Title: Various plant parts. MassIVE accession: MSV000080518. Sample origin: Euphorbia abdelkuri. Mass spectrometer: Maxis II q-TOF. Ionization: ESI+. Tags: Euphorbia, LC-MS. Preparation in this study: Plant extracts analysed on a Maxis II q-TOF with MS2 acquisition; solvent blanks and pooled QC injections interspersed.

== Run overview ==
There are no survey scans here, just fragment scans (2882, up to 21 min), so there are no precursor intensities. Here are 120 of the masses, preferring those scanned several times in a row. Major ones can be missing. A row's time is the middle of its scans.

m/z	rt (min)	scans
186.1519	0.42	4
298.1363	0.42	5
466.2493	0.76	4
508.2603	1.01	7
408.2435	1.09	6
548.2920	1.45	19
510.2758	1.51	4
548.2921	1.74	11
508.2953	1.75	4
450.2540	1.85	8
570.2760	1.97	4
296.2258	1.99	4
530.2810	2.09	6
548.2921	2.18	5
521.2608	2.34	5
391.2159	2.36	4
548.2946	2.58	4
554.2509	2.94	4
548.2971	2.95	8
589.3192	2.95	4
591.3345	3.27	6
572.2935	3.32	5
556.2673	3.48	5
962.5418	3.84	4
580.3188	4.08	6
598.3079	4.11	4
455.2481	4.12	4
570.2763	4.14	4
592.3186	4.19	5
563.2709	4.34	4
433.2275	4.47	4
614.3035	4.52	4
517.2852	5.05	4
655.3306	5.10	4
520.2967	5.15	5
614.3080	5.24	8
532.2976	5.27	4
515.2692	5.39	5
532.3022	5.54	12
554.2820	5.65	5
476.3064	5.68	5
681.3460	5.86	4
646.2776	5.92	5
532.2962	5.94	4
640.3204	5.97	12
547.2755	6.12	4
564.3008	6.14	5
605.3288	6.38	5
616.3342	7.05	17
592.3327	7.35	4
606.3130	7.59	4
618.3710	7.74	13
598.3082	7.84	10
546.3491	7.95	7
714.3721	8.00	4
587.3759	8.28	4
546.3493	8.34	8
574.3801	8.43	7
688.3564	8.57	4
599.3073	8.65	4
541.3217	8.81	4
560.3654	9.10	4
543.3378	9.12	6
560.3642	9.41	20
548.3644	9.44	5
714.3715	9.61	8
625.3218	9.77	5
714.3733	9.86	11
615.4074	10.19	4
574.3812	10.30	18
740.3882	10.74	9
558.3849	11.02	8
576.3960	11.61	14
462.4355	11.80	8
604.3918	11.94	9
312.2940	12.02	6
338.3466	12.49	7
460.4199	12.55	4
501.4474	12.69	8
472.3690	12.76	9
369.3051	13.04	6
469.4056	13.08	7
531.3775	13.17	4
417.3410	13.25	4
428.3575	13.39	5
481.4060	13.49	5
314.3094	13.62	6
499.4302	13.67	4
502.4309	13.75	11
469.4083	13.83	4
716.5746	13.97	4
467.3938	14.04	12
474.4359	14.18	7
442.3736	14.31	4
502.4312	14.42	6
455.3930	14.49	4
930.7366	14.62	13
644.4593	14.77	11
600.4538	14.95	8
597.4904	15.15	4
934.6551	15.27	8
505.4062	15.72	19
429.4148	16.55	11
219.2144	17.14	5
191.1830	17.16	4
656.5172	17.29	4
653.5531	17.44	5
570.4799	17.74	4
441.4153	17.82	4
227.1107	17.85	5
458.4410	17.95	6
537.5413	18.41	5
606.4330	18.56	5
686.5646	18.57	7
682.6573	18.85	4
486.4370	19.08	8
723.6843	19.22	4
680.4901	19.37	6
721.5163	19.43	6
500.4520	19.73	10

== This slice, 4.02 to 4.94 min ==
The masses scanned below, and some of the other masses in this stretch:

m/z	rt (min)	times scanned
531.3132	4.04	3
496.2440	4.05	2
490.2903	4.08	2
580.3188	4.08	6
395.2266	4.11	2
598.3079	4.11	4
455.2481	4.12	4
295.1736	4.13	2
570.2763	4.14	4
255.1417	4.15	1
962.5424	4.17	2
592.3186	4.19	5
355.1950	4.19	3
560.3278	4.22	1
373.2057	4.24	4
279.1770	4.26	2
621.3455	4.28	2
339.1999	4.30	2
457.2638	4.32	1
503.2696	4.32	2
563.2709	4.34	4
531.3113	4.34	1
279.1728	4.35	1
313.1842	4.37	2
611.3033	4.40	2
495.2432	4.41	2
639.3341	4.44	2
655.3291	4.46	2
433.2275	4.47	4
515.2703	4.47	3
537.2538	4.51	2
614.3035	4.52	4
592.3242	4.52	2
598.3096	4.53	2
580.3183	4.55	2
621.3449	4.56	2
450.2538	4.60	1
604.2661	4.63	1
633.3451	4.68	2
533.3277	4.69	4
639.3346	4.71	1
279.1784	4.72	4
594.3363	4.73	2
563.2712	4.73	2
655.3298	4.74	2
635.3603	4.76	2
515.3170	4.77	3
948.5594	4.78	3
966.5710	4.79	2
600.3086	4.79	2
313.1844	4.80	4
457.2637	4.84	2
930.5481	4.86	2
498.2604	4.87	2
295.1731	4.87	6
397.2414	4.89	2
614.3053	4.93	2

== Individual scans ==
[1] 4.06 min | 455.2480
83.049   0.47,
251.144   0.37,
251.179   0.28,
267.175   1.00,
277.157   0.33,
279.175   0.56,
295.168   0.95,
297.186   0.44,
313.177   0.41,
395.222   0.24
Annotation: Ion formula probably C27H35O6+. This scan alone may not settle the call. (p = 0.72).
Fragment ions:
  83.049 C5H7O+
  251.144 C18H19O+
  251.179 C19H23+
  267.175 C19H23O+ (C8H12O5 lost)
  277.157 C20H21O+ (C7H14O5 lost)
  279.175 C20H23O+ (C7H12O5 lost)
  297.186 C20H25O2+ (C7H10O4 lost)
  395.222 C25H31O4+ (C2H4O2 lost)

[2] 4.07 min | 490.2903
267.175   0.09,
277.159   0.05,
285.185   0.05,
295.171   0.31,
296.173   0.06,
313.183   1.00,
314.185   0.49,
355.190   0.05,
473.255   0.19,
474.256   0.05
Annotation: Candidate ion formulas, none certain: C24H45NO7P+ 0.17.

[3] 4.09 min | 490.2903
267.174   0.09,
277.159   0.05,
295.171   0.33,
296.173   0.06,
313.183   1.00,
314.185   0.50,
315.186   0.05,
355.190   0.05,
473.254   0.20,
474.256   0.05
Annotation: Candidate ion formulas, none certain: C24H45NO7P+ 0.17.

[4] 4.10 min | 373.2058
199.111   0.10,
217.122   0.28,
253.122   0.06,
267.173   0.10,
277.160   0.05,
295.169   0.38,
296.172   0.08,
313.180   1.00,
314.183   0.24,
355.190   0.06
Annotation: Likely formula C22H28O5 ([M+H]+, ion C22H29O5+). (p = 0.72).
Fragment ions:
  199.111 C14H15O+ (C8H14O4 lost)
  217.122 C14H17O2+ (C8H12O3 lost)
  253.122 C17H17O2+ (C5H12O3 lost)
  267.173 C19H23O+ (C3H6O4 lost)
  277.160 C20H21O+
  355.190 C22H27O4+ (H2O lost)

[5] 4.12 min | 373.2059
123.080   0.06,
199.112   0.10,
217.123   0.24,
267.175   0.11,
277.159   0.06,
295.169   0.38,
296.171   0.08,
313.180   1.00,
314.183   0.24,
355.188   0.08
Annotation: Likely formula C22H28O5 ([M+H]+, ion C22H29O5+). (p = 0.72).
Fragment ions:
  123.080 C8H11O+
  199.112 C14H15O+ (C8H14O4 lost)
  217.123 C14H17O2+ (C8H12O3 lost)
  267.175 C19H23O+ (C3H6O4 lost)
  277.159 C20H21O+
  355.188 C22H27O4+ (H2O lost)

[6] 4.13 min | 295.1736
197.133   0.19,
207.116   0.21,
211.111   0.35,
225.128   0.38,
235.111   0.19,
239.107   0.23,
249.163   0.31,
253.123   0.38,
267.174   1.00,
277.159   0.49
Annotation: Candidate ion formulas, none certain: C17H27O2S+ 0.17.

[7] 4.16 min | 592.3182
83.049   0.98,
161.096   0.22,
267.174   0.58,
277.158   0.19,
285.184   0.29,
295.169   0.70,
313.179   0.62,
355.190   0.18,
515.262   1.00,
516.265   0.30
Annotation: Ion formula probably C31H46NO10+. This spectrum alone may not be enough to confirm it. (p = 0.62).
Fragment ions:
  83.049 C5H7O+
  161.096 C11H13O+
  267.174 C19H23O+
  277.158 C20H21O+
  285.184 C19H25O2+
  355.190 C22H27O4+
  515.262 C29H39O8+ (C2H7NO2 lost)

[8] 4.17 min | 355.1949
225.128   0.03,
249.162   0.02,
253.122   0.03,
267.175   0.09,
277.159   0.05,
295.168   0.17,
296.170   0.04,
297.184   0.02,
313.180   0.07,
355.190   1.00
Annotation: Ion formula probably C22H27O4+. (p = 0.79).
Fragment ions:
  225.128 C16H17O+ (C6H10O3 lost)
  249.162 C19H21+ (C3H6O4 lost)
  253.122 C17H17O2+ (C5H10O2 lost)
  267.175 C19H23O+ (C3H4O3 lost)
  277.159 C20H21O+ (C2H6O3 lost)
  297.184 C20H25O2+ (C2H2O2 lost)
  355.190 precursor

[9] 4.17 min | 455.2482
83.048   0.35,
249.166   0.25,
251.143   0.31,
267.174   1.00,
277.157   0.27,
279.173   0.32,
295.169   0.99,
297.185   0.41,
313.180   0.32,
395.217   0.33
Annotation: Ion formula probably C27H35O6+. This scan alone may not settle the call. (p = 0.52).
Fragment ions:
  83.048 C5H7O+
  249.166 C19H21+
  251.143 C18H19O+
  267.174 C19H23O+ (C8H12O5 lost)
  277.157 C20H21O+ (C7H14O5 lost)
  279.173 C20H23O+ (C7H12O5 lost)
  297.185 C20H25O2+ (C7H10O4 lost)
  395.217 C25H31O4+ (C2H4O2 lost)

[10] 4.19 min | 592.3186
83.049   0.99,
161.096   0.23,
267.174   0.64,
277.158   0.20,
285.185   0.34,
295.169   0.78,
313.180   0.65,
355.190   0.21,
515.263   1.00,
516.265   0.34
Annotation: Ion formula probably C31H46NO10+. This scan alone may not settle the call. (p = 0.67).
Fragment ions:
  83.049 C5H7O+
  161.096 C11H13O+
  267.174 C19H23O+
  277.158 C20H21O+
  285.185 C19H25O2+
  355.190 C22H27O4+
  515.263 C29H39O8+ (C2H7NO2 lost)

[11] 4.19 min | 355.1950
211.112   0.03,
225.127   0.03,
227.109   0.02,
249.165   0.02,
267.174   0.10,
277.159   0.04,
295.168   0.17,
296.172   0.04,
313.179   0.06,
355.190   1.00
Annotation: Ion formula probably C22H27O4+. (p = 0.79).
Fragment ions:
  211.112 C15H15O+ (C7H12O3 lost)
  225.127 C16H17O+ (C6H10O3 lost)
  227.109 C15H15O2+ (C7H12O2 lost)
  249.165 C19H21+ (C3H6O4 lost)
  267.174 C19H23O+ (C3H4O3 lost)
  277.159 C20H21O+ (C2H6O3 lost)
  355.190 precursor

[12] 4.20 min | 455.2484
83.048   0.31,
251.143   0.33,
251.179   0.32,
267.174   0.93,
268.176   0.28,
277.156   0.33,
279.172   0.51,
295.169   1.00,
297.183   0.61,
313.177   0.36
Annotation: Ion formula probably C27H35O6+. This scan alone may not settle the call. (p = 0.59).
Fragment ions:
  83.048 C5H7O+
  251.143 C18H19O+
  251.179 C19H23+
  267.174 C19H23O+ (C8H12O5 lost)
  277.156 C20H21O+ (C7H14O5 lost)
  279.172 C20H23O+ (C7H12O5 lost)
  297.183 C20H25O2+ (C7H10O4 lost)

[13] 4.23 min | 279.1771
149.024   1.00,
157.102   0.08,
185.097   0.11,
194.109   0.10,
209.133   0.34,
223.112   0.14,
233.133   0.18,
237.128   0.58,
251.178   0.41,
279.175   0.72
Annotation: Ion formula probably C20H23O+. (p = 0.59).
Fragment ions:
  157.102 C12H13+ (C8H10O lost)
  185.097 C13H13O+ (C7H10 lost)
  209.133 C16H17+ (C4H6O lost)
  223.112 C16H15O+ (C4H8 lost)
  233.133 C18H17+ (C2H6O lost)
  237.128 C17H17O+ (C3H6 lost)
  251.178 C19H23+ (CO lost)
  279.175 precursor

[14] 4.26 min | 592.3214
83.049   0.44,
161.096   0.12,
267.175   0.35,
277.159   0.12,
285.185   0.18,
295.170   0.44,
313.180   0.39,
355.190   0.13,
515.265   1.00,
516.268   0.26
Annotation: Candidate ion formulas, none certain: C28H51NO10P+ 0.10.

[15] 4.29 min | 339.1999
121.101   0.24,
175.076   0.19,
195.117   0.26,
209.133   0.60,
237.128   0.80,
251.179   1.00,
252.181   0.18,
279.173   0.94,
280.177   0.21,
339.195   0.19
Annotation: Likely calcium adduct ion: CaC15H36O3Cl+. (p = 0.52)

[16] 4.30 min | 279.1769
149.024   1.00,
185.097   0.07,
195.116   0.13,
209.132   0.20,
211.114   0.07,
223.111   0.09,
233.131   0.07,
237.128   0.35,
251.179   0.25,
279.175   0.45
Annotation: Ion formula probably C20H23O+.

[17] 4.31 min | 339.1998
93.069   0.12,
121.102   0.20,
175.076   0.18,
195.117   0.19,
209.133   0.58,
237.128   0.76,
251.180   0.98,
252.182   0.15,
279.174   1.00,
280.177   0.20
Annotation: Likely calcium adduct ion: CaC15H36O3Cl+. (p = 0.52)

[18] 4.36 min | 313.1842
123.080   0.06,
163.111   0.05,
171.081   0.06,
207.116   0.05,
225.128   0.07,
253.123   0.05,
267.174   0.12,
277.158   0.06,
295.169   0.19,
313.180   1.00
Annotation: Ion formula probably C20H25O3+. (p = 0.76).
Fragment ions:
  123.080 C8H11O+ (C12H14O2 lost)
  163.111 C11H15O+ (C9H10O2 lost)
  171.081 C12H11O+ (C8H14O2 lost)
  207.116 C16H15+ (C4H10O3 lost)
  225.128 C16H17O+ (C4H8O2 lost)
  253.123 C17H17O2+ (C3H8O lost)
  267.174 C19H23O+ (CH2O2 lost)
  277.158 C20H21O+ (2 H2O lost)

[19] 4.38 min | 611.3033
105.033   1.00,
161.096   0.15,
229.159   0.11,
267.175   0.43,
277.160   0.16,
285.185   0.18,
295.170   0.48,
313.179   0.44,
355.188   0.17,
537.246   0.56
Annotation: Candidate ion formulas, none certain: C38H43O7+ 0.17; C31H47O12+ 0.14.

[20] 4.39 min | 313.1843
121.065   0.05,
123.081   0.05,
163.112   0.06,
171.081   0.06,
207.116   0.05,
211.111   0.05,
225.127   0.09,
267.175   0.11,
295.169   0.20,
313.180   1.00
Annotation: Ion formula probably C20H25O3+. (p = 0.74).
Fragment ions:
  121.065 C8H9O+ (C12H16O2 lost)
  123.081 C8H11O+ (C12H14O2 lost)
  163.112 C11H15O+ (C9H10O2 lost)
  171.081 C12H11O+ (C8H14O2 lost)
  207.116 C16H15+ (C4H10O3 lost)
  211.111 C15H15O+ (C5H10O2 lost)
  225.127 C16H17O+ (C4H8O2 lost)
  267.175 C19H23O+ (CH2O2 lost)

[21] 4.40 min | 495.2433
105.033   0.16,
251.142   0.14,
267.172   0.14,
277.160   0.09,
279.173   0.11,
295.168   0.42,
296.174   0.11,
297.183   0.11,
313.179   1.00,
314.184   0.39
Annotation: Ion formula probably C29H35O7+. This scan alone may not settle the call. (p = 0.88).
Fragment ions:
  105.033 C7H5O+
  251.142 C18H19O+
  267.172 C19H23O+
  277.160 C20H21O+
  279.173 C20H23O+
  297.183 C20H25O2+ (C9H10O5 lost)

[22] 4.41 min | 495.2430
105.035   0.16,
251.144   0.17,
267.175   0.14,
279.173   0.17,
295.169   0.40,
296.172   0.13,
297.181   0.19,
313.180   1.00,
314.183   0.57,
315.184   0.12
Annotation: Ion formula probably C29H35O7+. This scan alone may not settle the call. (p = 0.84).
Fragment ions:
  105.035 C7H5O+
  251.144 C18H19O+
  267.175 C19H23O+
  279.173 C20H23O+
  297.181 C20H25O2+ (C9H10O5 lost)

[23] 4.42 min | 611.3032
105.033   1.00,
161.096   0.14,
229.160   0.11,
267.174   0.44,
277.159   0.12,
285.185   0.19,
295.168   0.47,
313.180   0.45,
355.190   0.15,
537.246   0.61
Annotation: Candidate ion formulas, none certain: C38H43O7+ 0.13; C31H47O12+ 0.12.

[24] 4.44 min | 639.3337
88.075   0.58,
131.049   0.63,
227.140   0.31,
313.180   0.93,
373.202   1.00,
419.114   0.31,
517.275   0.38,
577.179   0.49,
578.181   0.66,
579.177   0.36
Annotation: Ion formula probably C35H47N2O9+. Another ion of the same compound would help confirm this. (p = 0.71).
Fragment ions:
  88.075 C4H10NO+
  131.049 C9H7O+
  373.202 C22H29O5+

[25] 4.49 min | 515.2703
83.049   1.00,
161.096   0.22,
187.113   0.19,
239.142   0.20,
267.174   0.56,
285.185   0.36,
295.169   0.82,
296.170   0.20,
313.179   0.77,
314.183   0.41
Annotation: Ion formula probably C29H39O8+. This scan alone may not settle the call. (p = 0.74).
Fragment ions:
  83.049 C5H7O+
  161.096 C11H13O+
  187.113 C13H15O+
  239.142 C17H19O+
  267.174 C19H23O+
  285.185 C19H25O2+

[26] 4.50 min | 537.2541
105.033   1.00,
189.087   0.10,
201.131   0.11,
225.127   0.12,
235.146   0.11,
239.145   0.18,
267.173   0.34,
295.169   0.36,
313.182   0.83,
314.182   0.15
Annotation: The ion is C31H37O8+. This scan alone may not settle the call. (p = 0.94).
Fragment ions:
  105.033 C7H5O+
  225.127 C16H17O+
  235.146 C18H19+
  239.145 C17H19O+
  267.173 C19H23O+

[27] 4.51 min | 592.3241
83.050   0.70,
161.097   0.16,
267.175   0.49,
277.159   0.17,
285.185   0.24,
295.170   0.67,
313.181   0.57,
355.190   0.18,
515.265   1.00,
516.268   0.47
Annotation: Candidate ion formulas, none certain: C28H51NO10P+ 0.19; C35H46NO7+ 0.10.

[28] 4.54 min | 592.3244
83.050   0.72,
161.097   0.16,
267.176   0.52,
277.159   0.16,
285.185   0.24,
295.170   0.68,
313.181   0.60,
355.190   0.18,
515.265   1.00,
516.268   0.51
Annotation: Candidate ion formulas, none certain: C28H51NO10P+ 0.18; C35H46NO7+ 0.08.

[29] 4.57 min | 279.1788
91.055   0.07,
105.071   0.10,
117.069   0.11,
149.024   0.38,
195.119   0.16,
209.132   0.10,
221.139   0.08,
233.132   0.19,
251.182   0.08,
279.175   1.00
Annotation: Losses from the precursor: CO to 251.182.

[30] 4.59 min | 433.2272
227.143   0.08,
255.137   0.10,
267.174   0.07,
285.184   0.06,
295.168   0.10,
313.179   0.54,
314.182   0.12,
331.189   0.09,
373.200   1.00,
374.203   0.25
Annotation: Likely formula C24H32O7 ([M+H]+, ion C24H33O7+). (p = 0.96).
Fragment ions:
  227.143 C16H19O+
  255.137 C17H19O2+ (C7H14O5 lost)
  267.174 C19H23O+ (C5H10O6 lost)
  285.184 C19H25O2+ (C5H8O5 lost)
  331.189 C20H27O4+ (C4H6O3 lost)
  373.200 C22H29O5+ (C2H4O2 lost)

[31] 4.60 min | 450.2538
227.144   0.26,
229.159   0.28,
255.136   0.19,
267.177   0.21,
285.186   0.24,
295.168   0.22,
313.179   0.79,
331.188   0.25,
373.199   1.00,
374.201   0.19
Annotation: Ion formula probably C24H36NO7+. Another ion of the same compound would help confirm this. (p = 0.72).
Fragment ions:
  227.144 C16H19O+
  229.159 C16H21O+
  255.136 C17H19O2+ (C7H17NO5 lost)
  285.186 C19H25O2+ (C5H11NO5 lost)
  331.188 C20H27O4+ (C4H9NO3 lost)
  373.199 C22H29O5+ (C2H7NO2 lost)

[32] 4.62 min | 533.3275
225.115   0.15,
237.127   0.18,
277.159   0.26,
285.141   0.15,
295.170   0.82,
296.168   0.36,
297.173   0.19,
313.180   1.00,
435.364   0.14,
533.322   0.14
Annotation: Candidate ion formulas, none certain: C26H49N2O7S+ 0.12.

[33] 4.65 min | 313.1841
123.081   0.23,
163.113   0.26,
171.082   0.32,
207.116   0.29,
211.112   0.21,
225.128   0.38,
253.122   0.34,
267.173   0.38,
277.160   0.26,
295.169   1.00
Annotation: Ion formula probably C20H25O3+. (p = 0.74).
Fragment ions:
  123.081 C8H11O+ (C12H14O2 lost)
  163.113 C11H15O+ (C9H10O2 lost)
  207.116 C16H15+ (C4H10O3 lost)
  211.112 C15H15O+ (C5H10O2 lost)
  225.128 C16H17O+ (C4H8O2 lost)
  253.122 C17H17O2+ (C3H8O lost)
  267.173 C19H23O+ (CH2O2 lost)
  277.160 C20H21O+ (2 H2O lost)

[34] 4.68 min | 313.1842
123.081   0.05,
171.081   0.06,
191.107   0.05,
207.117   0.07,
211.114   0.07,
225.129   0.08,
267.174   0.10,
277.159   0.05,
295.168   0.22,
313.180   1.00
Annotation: Ion formula probably C20H25O3+. (p = 0.74).
Fragment ions:
  123.081 C8H11O+ (C12H14O2 lost)
  171.081 C12H11O+ (C8H14O2 lost)
  191.107 C12H15O2+ (C8H10O lost)
  207.117 C16H15+ (C4H10O3 lost)
  211.114 C15H15O+ (C5H10O2 lost)
  225.129 C16H17O+ (C4H8O2 lost)
  267.174 C19H23O+ (CH2O2 lost)
  277.159 C20H21O+ (2 H2O lost)

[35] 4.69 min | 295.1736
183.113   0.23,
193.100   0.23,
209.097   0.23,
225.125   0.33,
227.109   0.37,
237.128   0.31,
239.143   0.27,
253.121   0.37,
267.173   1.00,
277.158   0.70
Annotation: Losses from the precursor: C5H8 to 227.109.

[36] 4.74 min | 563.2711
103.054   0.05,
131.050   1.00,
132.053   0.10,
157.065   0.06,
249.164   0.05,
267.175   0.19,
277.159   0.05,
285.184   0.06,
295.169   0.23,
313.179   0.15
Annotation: The ion is C33H39O8+. (p = 0.94).
Fragment ions:
  103.054 C8H7+
  131.050 C9H7O+
  157.065 C11H9O+
  249.164 C19H21+
  267.175 C19H23O+
  277.159 C20H21O+
  285.184 C19H25O2+

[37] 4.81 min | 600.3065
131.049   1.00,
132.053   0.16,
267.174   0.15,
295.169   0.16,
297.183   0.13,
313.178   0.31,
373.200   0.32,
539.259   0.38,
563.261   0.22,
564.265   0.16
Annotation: Ion formula probably C33H44NO9+. The selected precursor is its M+2 isotope peak. (p = 0.51)

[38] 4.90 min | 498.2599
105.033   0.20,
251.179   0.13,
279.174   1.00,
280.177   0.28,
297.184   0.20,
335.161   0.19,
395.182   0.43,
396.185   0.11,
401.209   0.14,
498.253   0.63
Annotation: Candidate ion formulas, none certain: C25H41NO7P+ 0.59; C27H36N3O6+ 0.22. The first would be C25H40NO7P as [M+H]+. Under C25H41NO7P+: assigned ions: 401.209 C20H34O6P+, 105.033 C7H5O+.

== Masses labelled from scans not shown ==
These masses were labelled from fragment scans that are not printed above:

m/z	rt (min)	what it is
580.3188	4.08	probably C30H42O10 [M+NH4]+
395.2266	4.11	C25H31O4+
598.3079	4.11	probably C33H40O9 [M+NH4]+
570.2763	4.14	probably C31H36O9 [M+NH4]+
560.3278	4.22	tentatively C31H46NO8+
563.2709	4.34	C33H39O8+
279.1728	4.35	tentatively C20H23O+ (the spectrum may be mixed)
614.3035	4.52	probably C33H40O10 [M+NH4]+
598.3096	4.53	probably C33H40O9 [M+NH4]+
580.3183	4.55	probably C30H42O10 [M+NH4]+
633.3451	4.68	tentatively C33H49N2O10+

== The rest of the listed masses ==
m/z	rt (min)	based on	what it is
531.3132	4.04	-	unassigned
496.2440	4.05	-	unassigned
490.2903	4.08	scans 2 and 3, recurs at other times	unassigned (perhaps background, or a peak's tail)
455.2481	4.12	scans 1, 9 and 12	tentatively C27H35O6+
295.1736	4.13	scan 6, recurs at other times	unassigned (perhaps background, or a peak's tail)
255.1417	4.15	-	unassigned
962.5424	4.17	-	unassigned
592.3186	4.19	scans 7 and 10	tentatively C31H46NO10+
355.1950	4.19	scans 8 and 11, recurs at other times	tentatively C22H27O4+ (perhaps background, or a peak's tail)
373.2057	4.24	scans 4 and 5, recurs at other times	probably C22H28O5 [M+H]+ (perhaps background, or a peak's tail)
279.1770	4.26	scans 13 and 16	tentatively C20H23O+
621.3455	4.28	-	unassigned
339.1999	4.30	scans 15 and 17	probably a calcium adduct ion
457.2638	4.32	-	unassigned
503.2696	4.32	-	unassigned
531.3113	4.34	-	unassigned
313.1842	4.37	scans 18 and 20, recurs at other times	tentatively C20H25O3+ (perhaps background, or a peak's tail)
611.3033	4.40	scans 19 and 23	unassigned
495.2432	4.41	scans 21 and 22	tentatively C29H35O7+
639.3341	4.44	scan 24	tentatively C35H47N2O9+
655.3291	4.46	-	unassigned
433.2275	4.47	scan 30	probably C24H32O7 [M+H]+
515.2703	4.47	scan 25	tentatively C29H39O8+
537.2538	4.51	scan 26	probably C31H37O8+
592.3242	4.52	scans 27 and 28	unassigned
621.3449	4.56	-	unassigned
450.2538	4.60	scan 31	tentatively C24H36NO7+
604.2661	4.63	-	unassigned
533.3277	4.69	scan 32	unassigned
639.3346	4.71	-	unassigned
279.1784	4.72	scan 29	unassigned
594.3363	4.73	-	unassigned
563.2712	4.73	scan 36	C33H39O8+
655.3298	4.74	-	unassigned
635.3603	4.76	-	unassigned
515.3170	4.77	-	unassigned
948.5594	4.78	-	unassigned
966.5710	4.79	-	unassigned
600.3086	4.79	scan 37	perhaps an isotope peak of C33H44NO9+
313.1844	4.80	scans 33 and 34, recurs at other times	tentatively C20H25O3+ (perhaps background, or a peak's tail)
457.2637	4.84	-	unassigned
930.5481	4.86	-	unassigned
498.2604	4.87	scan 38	unassigned
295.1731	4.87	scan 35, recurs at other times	unassigned (perhaps background, or a peak's tail)
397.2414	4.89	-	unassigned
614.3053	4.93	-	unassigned